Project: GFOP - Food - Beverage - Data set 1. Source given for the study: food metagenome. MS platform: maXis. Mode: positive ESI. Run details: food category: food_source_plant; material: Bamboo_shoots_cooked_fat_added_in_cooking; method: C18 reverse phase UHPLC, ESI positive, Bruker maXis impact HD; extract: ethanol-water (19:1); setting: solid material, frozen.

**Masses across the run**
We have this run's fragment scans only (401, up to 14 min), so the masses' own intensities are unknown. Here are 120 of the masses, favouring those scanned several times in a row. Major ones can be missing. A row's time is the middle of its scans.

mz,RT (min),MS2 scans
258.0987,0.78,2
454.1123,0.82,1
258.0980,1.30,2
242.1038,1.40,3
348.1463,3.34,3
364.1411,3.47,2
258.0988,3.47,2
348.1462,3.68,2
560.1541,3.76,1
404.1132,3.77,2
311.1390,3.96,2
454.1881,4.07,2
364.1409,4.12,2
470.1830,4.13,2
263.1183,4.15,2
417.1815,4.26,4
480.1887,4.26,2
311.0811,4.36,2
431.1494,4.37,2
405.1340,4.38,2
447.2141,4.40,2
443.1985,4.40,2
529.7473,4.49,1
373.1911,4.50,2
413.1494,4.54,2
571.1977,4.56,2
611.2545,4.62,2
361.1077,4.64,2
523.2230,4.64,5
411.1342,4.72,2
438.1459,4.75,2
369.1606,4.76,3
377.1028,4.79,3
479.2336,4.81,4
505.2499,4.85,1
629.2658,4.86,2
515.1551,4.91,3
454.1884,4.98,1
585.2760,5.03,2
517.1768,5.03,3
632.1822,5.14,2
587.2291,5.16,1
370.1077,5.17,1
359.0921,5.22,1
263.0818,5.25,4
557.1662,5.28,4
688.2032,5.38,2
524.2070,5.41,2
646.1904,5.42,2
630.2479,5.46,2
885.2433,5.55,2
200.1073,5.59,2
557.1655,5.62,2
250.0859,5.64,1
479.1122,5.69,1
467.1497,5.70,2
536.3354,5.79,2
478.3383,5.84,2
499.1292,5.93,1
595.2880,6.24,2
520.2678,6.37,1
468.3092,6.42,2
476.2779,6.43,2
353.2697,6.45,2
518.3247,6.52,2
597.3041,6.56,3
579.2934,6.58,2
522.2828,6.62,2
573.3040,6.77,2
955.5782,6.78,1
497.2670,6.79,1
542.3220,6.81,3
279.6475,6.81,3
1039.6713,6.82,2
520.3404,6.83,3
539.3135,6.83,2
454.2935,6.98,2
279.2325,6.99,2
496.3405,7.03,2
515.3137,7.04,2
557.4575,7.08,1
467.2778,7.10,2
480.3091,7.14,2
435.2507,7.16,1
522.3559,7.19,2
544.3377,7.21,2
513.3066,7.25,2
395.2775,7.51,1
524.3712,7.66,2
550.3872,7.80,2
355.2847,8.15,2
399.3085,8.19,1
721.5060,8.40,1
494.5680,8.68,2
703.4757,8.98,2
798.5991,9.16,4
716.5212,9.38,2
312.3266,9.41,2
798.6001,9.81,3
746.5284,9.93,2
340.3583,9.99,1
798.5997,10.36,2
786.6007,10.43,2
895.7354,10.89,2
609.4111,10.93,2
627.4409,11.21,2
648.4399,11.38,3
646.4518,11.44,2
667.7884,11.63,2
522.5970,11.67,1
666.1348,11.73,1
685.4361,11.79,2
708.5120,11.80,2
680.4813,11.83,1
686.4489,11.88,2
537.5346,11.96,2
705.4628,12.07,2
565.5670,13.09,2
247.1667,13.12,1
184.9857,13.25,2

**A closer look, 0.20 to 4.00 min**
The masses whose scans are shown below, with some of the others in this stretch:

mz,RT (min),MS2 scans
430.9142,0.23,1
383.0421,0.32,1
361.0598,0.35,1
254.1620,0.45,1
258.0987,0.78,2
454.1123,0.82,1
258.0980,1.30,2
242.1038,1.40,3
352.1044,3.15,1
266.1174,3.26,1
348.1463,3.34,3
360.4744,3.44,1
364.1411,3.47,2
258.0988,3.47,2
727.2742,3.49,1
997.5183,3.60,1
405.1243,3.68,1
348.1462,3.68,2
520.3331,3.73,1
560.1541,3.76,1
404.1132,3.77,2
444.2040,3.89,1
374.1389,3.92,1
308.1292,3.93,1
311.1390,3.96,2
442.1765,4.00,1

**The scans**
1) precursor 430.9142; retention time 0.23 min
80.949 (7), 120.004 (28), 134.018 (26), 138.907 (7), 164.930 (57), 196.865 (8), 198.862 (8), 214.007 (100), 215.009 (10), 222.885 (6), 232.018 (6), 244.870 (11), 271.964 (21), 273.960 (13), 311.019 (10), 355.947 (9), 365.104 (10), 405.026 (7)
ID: Likely salt cluster ion. This scan alone may not settle the call. (p = 0.83)

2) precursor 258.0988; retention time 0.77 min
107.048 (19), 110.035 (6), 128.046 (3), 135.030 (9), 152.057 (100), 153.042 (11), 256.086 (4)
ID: Peaks explained: 153.042 C5H5N4O2+, 152.057 C5H6N5O+, 135.030 C5H3N4O+, 110.035 C4H4N3O+. C12H12N5O2+; most likely C12H11N5O2 as [M+H]+. No structure assigned. (p = 0.95). Likely class: Imidazopyrimidines.
Ranked candidates for C12H11N5O2 [M+H]+:
  2-[(4-hydroxyphenyl)methylamino]-1,7-dihydropurin-6-one, O=c1[nH]c(NCc2ccc(O)cc2)nc2nc[nH]c12 41%
  something else 59%

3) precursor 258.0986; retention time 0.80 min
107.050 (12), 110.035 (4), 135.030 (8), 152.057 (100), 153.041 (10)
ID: Fragment formulas: 153.041 C5H5N4O2+, 152.057 C5H6N5O+, 107.050 C7H7O+. Ion formula probably C12H12N5O2+. (p = 0.56)

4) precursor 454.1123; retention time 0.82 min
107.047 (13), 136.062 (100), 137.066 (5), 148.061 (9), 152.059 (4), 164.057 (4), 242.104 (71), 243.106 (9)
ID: The ion is C17H21N5O8P+. (p = 0.91)

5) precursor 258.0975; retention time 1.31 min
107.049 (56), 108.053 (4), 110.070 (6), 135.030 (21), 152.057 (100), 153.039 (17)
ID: Ion formula probably C12H12N5O2+. (p = 0.56)

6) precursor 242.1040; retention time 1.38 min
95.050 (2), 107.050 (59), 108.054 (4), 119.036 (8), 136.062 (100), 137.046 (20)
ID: Assigned ions: 137.046 C5H5N4O+, 136.062 C5H6N5+, 119.036 C5H3N4+, 107.050 C7H7O+. C12H12N5O+; most likely C12H11N5O as [M+H]+. No structure assigned. (p = 0.97)

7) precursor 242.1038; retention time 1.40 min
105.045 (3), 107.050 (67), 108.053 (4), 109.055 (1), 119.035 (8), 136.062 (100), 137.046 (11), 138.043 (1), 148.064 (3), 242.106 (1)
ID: Fragment formulas: 137.046 C5H5N4O+, 136.062 C5H6N5+, 119.035 C5H3N4+, 107.050 C7H7O+. C12H12N5O+; most likely C12H11N5O as [M+H]+. No structure assigned. (p = 0.97) Likely class: Imidazopyrimidines.

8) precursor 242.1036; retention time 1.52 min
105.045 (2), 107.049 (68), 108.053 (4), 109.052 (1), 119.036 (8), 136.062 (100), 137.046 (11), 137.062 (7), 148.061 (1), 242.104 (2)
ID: C12H12N5O+; most likely C12H11N5O as [M+H]+. No structure assigned. (p = 0.98) Likely class: Imidazopyrimidines.

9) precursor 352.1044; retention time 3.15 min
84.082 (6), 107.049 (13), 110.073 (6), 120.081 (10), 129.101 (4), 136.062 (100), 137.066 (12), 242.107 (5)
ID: Fragments with one fitting formula: 136.062 C5H6N5+, 107.049 C7H7O+, 84.082 C5H10N+. Tentative formulas, best first: C17H14N5O4+, score 0.33.

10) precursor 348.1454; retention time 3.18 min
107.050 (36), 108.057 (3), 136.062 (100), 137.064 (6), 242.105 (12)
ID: C19H18N5O2+; most likely C19H17N5O2 as [M+H]+. No structure assigned. (p = 0.75)

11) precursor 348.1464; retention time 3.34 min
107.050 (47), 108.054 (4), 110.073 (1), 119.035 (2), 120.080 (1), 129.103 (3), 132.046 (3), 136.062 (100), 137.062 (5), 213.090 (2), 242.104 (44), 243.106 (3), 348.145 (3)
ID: C19H18N5O2+; most likely C19H17N5O2 as [M+H]+. No structure assigned. (p = 0.75)

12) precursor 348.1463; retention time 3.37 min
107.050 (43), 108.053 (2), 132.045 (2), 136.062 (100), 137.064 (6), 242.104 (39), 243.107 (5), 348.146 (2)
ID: Fragment formulas: 242.104 C12H12N5O+, 136.062 C5H6N5+, 107.050 C7H7O+. C19H18N5O2+; most likely C19H17N5O2 as [M+H]+. No structure assigned. (p = 0.75)

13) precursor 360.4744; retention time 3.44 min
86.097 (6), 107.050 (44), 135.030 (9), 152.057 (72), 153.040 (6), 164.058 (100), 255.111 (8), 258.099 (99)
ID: Fragments with one fitting formula: 86.097 C5H12N+.

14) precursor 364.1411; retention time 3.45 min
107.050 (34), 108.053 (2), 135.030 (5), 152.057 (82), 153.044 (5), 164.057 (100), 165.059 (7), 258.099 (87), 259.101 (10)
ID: Fragments with one fitting formula: 164.057 C6H6N5O+, 107.050 C7H7O+. Tentative formulas, best first: C19H18N5O3+, score 0.41.

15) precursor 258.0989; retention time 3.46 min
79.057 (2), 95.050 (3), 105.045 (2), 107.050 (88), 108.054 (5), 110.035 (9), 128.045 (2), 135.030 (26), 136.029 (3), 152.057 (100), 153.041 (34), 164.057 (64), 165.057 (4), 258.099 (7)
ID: Fragments: 164.057 C6H6N5O+, 153.041 C5H5N4O2+, 152.057 C5H6N5O+, 107.050 C7H7O+. [M+H]+ of C12H11N5O2; a weak lead is 2-[(4-hydroxyphenyl)methylamino]-1,7-dihydropurin-6-one, O=c1[nH]c(NCc2ccc(O)cc2)nc2nc[nH]c12 or something close to it. (p = 0.51). Likely class: Imidazopyrimidines.
Ranked candidates for C12H11N5O2 [M+H]+:
  2-[(4-hydroxyphenyl)methylamino]-1,7-dihydropurin-6-one, O=c1[nH]c(NCc2ccc(O)cc2)nc2nc[nH]c12 40%
  something else 60%

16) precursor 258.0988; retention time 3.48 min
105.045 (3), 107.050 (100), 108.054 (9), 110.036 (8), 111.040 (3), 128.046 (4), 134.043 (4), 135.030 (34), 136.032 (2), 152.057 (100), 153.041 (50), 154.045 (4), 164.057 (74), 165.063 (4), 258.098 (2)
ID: Assigned product ions: 164.057 C6H6N5O+, 152.057 C5H6N5O+, 107.050 C7H7O+. The ion is C12H12N5O2+. (p = 1.00)

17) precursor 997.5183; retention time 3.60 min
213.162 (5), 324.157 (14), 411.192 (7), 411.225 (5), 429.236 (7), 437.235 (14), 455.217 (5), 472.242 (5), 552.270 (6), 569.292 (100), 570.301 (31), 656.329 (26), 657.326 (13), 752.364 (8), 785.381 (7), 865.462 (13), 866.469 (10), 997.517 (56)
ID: Ion formula probably C42H74N10NaO16+. Another ion of the same compound would help confirm this. (p = 0.62)

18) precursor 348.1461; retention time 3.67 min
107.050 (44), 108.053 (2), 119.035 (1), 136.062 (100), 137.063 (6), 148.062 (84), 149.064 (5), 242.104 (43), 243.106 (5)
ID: Fragment formulas: 242.104 C12H12N5O+, 148.062 C6H6N5+, 136.062 C5H6N5+, 107.050 C7H7O+. C19H18N5O2+; most likely C19H17N5O2 as [M+H]+. No structure assigned. (p = 0.73)

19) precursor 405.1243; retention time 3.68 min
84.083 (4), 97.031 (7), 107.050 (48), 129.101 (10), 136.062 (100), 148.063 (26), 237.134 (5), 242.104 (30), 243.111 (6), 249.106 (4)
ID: Fragments with one fitting formula: 148.063 C6H6N5+, 136.062 C5H6N5+, 107.050 C7H7O+.

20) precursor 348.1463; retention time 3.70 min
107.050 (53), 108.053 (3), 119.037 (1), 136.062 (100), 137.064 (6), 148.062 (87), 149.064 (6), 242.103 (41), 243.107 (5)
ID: Fragment formulas: 148.062 C6H6N5+, 136.062 C5H6N5+, 107.050 C7H7O+. C19H18N5O2+; most likely C19H17N5O2 as [M+H]+. No structure assigned. (p = 0.73)

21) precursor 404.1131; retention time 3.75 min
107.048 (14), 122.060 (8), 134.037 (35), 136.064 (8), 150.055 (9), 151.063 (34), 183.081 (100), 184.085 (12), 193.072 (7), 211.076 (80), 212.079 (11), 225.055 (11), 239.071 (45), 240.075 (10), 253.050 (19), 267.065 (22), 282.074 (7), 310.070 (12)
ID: Fragments with one fitting formula: 122.060 C7H8NO+. Tentative formulas, best first: C15H22N3O8S+, score 0.48.

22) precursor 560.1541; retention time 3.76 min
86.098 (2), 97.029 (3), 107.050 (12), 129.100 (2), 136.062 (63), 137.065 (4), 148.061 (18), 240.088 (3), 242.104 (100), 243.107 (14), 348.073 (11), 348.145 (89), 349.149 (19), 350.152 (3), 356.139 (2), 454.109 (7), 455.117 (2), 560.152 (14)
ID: Fragments with one fitting formula: 148.061 C5H10NO4+, 136.062 C5H6N5+, 107.050 C7H7O+.

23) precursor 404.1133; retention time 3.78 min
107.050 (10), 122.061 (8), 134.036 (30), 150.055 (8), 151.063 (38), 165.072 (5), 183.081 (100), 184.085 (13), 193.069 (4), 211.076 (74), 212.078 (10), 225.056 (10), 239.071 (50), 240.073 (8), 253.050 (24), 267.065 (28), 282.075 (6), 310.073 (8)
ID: Fragments with one fitting formula: 122.061 C7H8NO+, 107.050 C7H7O+.

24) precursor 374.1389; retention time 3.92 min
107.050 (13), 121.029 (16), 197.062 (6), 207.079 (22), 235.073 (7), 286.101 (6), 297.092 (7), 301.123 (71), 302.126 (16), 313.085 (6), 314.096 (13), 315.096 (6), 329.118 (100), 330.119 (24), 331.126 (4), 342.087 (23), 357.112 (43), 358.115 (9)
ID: Neutral losses: NH3 to 357.112, CH3NO to 329.118.

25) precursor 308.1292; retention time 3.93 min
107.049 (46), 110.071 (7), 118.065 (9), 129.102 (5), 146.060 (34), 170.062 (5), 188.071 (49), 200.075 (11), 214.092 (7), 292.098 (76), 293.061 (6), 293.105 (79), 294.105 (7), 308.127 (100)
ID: Fragments with one fitting formula: 146.060 C9H8NO+, 110.071 C5H8N3+, 107.049 C7H7O+.

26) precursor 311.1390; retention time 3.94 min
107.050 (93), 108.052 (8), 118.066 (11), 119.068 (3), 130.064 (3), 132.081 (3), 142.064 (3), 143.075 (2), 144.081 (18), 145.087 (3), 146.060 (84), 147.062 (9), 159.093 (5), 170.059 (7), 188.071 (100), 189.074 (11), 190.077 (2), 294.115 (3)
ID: Fragment formulas: 188.071 C11H10NO2+, 159.093 C10H11N2+, 146.060 C9H8NO+, 144.081 C10H10N+, 118.066 C8H8N+, 107.050 C7H7O+. C18H19N2O3+; most likely C18H18N2O3 as [M+H]+. No structure assigned. (p = 0.99)

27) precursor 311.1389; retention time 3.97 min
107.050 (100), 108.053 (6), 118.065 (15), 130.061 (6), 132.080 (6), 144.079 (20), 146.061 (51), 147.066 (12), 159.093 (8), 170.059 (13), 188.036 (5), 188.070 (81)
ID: C18H19N2O3+; most likely C18H18N2O3 as [M+H]+. No structure assigned. (p = 0.99)

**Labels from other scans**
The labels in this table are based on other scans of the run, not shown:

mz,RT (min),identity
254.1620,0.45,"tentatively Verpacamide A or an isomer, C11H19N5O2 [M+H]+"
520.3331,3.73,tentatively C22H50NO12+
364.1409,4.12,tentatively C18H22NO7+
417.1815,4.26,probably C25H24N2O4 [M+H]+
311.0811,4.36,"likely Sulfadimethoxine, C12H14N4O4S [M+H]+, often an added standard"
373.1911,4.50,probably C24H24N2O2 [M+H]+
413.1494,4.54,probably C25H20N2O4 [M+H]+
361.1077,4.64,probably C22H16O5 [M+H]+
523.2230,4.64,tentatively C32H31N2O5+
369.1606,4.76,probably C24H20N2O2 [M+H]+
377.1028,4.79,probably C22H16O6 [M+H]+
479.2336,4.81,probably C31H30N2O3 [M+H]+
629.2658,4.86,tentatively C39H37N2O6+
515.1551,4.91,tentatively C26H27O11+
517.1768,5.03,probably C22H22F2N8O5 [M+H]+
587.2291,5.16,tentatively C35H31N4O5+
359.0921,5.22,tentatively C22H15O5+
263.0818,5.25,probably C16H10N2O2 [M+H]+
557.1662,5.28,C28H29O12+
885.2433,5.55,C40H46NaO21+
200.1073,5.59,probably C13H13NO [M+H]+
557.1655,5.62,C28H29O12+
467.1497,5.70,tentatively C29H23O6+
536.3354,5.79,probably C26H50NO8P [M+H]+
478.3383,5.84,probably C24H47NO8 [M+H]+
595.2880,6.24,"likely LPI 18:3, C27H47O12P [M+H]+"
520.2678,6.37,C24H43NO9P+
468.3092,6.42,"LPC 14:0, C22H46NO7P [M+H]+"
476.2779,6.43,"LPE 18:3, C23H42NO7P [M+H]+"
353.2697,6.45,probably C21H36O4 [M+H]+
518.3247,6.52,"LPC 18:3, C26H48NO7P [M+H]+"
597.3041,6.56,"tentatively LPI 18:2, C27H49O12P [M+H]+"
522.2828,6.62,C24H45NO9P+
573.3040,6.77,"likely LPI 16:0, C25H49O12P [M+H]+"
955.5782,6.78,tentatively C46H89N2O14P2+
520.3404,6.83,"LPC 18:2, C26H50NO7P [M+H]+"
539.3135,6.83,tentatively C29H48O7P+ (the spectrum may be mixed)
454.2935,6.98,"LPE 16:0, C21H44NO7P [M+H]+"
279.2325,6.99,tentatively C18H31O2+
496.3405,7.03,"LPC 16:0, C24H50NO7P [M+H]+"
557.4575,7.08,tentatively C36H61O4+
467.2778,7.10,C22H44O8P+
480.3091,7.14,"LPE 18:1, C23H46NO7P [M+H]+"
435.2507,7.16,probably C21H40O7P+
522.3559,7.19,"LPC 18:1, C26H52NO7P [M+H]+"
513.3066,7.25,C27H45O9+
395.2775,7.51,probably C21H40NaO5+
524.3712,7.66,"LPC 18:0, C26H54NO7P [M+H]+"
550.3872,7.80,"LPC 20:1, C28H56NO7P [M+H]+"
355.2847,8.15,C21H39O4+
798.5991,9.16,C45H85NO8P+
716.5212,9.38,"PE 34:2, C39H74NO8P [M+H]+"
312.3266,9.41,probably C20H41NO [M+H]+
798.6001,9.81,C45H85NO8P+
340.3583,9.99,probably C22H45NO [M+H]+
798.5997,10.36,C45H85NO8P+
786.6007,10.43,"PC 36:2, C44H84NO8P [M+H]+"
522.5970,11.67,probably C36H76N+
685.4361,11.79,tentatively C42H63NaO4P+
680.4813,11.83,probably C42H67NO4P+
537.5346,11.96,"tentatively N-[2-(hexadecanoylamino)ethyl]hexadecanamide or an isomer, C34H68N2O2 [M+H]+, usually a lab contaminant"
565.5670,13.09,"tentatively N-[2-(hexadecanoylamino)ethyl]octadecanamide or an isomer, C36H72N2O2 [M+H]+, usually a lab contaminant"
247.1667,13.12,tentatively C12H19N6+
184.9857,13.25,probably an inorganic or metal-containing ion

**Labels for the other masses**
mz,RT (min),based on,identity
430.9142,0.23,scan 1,probably a salt cluster ion
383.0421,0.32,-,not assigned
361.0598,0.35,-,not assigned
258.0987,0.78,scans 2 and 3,probably C12H11N5O2 [M+H]+
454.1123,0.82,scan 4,C17H21N5O8P+
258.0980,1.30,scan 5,tentatively C12H12N5O2+
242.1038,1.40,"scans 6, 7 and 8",probably C12H11N5O [M+H]+
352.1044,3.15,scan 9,not assigned
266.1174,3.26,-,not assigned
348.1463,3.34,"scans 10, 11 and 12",probably C19H17N5O2 [M+H]+
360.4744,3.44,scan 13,not assigned
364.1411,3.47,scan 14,not assigned
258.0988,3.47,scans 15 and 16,"tentatively 2-[(4-hydroxyphenyl)methylamino]-1,7-dihydropurin-6-one or an isomer, C12H11N5O2 [M+H]+"
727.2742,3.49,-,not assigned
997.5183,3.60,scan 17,tentatively C42H74N10NaO16+
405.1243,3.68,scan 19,not assigned
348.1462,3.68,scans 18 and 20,probably C19H17N5O2 [M+H]+
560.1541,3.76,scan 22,not assigned
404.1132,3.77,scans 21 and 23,not assigned
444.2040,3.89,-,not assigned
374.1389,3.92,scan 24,not assigned
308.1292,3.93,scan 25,not assigned
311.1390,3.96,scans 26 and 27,probably C18H18N2O3 [M+H]+
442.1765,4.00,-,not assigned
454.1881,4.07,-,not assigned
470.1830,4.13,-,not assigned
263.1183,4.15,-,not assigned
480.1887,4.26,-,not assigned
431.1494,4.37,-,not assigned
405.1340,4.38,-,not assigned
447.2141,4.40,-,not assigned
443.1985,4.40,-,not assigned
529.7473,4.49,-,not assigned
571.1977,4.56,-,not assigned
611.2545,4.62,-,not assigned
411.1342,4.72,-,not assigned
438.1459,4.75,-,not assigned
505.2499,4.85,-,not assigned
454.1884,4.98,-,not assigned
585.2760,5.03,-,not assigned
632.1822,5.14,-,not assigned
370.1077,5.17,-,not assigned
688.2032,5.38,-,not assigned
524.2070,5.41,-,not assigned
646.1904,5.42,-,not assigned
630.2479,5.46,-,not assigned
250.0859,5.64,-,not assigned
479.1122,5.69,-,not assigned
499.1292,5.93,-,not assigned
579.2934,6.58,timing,probably [M+H-H2O]+ of the molecule that gives 597.3041 (tentatively LPI 18:2)
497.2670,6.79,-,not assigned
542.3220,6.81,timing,probably [M+Na]+ of the molecule that gives 520.3404 (LPC 18:2)
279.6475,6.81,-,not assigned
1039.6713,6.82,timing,probably [2M+H]+ of the molecule that gives 520.3404 (LPC 18:2)
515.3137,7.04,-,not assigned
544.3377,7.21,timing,probably [M+Na]+ of the molecule that gives 522.3559 (LPC 18:1)
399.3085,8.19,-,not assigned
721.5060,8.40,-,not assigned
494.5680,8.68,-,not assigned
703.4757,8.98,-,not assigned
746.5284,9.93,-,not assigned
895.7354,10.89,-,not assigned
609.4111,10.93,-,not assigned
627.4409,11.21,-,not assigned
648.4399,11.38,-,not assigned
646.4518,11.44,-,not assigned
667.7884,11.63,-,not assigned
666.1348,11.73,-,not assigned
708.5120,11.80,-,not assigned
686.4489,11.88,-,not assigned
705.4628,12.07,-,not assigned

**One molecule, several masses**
- At 6.56 min, 2 masses probably come from one molecule, tentatively LPI 18:2 (C27H49O12P): 597.3041 [M+H]+ and 579.2934 [M+H-H2O]+.
- At 6.83 min, 3 masses probably come from one molecule, LPC 18:2 (C26H50NO7P): 520.3404 [M+H]+, 542.3220 [M+Na]+ and 1039.6713 [2M+H]+.
- At 7.19 min, 2 masses probably come from one molecule, LPC 18:1 (C26H52NO7P): 522.3559 [M+H]+ and 544.3377 [M+Na]+.